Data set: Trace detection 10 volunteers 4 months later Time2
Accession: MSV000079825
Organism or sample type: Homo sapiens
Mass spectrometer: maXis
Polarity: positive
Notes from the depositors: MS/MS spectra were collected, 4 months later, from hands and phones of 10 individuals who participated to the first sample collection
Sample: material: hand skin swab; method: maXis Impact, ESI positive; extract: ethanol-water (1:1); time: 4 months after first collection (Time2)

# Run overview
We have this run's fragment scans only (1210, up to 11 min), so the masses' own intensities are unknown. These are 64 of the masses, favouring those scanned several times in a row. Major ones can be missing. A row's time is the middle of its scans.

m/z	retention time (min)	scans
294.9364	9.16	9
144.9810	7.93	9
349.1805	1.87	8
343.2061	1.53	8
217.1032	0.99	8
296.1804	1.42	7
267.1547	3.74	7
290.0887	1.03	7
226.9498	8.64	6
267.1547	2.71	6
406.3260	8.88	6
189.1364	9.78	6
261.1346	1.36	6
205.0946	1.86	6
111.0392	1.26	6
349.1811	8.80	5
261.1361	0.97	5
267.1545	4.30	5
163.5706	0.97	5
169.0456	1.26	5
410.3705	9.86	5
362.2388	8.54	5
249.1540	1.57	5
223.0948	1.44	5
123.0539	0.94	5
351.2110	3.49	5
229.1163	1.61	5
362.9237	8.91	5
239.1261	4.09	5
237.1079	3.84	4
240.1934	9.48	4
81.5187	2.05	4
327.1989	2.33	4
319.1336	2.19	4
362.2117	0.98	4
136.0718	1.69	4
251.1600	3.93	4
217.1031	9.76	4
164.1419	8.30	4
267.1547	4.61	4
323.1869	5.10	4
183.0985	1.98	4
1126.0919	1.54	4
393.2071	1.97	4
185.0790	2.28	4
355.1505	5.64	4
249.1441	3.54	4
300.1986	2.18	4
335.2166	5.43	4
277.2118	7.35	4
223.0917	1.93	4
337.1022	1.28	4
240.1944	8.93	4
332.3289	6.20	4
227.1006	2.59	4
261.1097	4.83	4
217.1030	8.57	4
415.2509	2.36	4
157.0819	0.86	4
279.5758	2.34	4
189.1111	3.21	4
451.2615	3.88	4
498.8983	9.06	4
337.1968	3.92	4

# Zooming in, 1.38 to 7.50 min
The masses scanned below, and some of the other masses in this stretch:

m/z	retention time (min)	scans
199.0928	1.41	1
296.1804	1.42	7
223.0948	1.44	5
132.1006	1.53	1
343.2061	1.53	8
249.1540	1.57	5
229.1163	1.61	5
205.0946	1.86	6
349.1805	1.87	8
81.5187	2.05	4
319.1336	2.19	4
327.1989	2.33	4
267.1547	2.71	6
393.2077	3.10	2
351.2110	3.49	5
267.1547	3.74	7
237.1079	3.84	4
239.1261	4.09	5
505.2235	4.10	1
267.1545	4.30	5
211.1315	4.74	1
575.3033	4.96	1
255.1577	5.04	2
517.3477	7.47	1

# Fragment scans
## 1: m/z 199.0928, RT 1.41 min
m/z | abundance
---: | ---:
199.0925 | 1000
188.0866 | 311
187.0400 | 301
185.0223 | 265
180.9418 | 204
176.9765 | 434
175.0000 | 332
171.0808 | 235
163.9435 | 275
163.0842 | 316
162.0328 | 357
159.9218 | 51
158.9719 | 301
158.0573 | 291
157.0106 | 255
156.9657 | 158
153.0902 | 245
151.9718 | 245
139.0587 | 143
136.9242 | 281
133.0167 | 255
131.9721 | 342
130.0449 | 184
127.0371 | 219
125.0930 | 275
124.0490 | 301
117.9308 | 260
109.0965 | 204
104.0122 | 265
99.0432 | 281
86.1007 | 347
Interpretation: Tentative composition C8H16NaO4+. Another ion of the same compound would help confirm this. Some main peaks are unassigned, so the spectrum may be mixed.

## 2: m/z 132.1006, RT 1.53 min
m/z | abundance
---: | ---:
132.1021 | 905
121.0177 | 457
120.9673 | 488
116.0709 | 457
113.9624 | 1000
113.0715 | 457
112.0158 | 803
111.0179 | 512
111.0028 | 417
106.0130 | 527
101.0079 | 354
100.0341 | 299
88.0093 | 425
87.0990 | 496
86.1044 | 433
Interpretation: Tentative composition C6H14NO2+. This scan alone may not settle the call. Some main peaks are unassigned, so the spectrum may be mixed.

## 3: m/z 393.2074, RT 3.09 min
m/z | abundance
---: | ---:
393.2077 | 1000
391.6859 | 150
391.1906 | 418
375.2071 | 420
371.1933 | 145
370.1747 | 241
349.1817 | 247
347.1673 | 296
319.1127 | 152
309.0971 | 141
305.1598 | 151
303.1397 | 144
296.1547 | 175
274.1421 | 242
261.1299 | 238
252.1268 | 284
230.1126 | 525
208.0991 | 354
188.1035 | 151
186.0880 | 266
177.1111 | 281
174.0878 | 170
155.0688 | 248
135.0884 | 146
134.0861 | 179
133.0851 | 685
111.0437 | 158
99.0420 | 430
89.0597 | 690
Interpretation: Tentative composition C16H34NaO9+. Confidence 0.58.
Peaks:
- m/z 393.2077 C16H34NaO9+ precursor
- m/z 347.1673 C14H28NaO8+ (C2H6O lost)
- m/z 303.1397 C12H24NaO7+ (C4H10O2 lost)
- m/z 261.1299 C10H22NaO6+
- m/z 177.1111 C8H17O4+
- m/z 133.0851 C6H13O3+
- m/z 111.0437 C6H7O2+
- m/z 99.0420 C3H8NaO2+
- m/z 89.0597 C4H9O2+

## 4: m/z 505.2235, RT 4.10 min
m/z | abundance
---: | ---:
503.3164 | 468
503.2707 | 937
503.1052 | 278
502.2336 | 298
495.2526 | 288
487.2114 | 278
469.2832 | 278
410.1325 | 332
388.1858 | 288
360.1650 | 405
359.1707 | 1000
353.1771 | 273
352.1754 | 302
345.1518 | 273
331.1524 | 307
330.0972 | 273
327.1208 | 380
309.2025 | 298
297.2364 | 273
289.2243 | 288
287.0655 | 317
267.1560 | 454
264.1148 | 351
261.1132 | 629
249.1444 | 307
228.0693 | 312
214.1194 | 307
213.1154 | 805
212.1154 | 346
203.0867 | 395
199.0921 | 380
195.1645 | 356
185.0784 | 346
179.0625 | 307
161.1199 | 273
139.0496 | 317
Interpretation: The ion is C23H37O12+. This scan alone may not settle the call. Some main peaks are unassigned, so the spectrum may be mixed.

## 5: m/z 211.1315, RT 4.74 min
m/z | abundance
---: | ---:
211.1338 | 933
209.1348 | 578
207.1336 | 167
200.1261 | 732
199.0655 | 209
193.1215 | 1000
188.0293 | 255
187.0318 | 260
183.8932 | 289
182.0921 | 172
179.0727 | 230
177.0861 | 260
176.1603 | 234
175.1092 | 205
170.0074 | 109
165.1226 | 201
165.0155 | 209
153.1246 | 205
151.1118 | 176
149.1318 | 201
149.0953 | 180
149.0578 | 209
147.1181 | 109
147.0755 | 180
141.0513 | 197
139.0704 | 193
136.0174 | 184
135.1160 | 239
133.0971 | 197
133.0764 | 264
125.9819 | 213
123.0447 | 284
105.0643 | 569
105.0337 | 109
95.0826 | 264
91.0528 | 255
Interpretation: The ion is C12H19O3+. Another ion of the same compound would help confirm this. Some main peaks are unassigned, so the spectrum may be mixed.

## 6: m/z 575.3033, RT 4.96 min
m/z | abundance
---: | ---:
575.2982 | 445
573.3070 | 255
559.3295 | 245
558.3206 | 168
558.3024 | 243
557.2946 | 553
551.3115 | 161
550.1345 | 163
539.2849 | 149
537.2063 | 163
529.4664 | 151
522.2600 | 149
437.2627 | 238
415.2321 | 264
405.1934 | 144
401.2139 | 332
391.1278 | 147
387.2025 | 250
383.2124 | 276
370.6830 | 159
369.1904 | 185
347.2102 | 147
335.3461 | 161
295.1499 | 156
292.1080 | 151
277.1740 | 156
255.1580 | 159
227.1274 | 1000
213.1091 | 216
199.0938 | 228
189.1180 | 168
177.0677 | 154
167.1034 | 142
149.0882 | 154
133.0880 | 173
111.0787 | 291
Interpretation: Tentative composition C28H47O12+. The call may need more than this one scan.

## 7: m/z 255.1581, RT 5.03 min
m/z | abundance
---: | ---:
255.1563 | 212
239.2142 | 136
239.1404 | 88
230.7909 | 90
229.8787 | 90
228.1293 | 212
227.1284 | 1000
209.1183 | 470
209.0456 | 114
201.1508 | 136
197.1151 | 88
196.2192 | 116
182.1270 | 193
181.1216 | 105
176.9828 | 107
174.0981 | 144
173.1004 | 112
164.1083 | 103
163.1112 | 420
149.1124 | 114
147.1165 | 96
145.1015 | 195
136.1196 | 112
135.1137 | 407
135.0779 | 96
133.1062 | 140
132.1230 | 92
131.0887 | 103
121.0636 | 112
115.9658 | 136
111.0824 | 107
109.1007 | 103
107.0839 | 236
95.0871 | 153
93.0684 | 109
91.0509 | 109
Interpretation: Tentative composition C14H23O4+. Confidence 0.57.
Peaks:
- m/z 255.1563 C14H23O4+ precursor
- m/z 227.1284 C12H19O4+ (C2H4 lost)
- m/z 209.1183 C12H17O3+ (C2H6O lost)
- m/z 197.1151 C11H17O3+ (C3H6O lost)
- m/z 181.1216 C11H17O2+ (C3H6O2 lost)
- m/z 163.1112 C11H15O+ (C3H8O3 lost)
- m/z 147.1165 C11H15+
- m/z 145.1015 C11H13+
- m/z 121.0636 C8H9O+
- m/z 109.1007 C8H13+
- m/z 107.0839 C8H11+
- m/z 95.0871 C7H11+
- m/z 93.0684 C7H9+

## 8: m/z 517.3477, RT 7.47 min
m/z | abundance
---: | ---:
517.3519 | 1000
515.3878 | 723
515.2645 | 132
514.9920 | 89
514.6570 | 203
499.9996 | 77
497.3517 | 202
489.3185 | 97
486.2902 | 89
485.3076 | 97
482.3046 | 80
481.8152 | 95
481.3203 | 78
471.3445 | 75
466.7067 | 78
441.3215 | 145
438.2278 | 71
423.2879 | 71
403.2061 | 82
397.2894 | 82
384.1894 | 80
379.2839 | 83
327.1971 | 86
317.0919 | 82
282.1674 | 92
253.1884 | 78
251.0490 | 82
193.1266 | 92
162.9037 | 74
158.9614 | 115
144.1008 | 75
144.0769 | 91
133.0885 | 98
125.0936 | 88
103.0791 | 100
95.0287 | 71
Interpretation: Tentative composition C26H54KO7+. Another ion of the same compound would help confirm this.

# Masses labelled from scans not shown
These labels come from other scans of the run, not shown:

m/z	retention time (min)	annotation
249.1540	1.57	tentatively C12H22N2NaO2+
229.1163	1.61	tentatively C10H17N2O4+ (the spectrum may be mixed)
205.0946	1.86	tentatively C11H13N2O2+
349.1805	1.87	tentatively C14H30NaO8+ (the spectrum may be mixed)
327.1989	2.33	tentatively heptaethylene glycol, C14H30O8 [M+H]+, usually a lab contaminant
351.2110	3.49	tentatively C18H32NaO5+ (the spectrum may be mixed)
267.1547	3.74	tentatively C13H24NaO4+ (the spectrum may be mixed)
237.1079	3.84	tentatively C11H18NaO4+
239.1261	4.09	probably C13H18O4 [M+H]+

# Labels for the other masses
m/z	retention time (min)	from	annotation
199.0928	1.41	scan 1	tentatively C8H16NaO4+ (the spectrum may be mixed)
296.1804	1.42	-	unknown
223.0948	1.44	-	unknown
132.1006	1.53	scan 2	tentatively C6H14NO2+ (the spectrum may be mixed)
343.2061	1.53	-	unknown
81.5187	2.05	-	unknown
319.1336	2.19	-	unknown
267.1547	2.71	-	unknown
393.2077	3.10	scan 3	tentatively C16H34NaO9+
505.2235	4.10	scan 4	probably C23H37O12+ (the spectrum may be mixed)
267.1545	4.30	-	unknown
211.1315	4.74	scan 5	probably C12H19O3+ (the spectrum may be mixed)
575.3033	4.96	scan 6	tentatively C28H47O12+
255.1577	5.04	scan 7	tentatively C14H23O4+
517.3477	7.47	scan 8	tentatively C26H54KO7+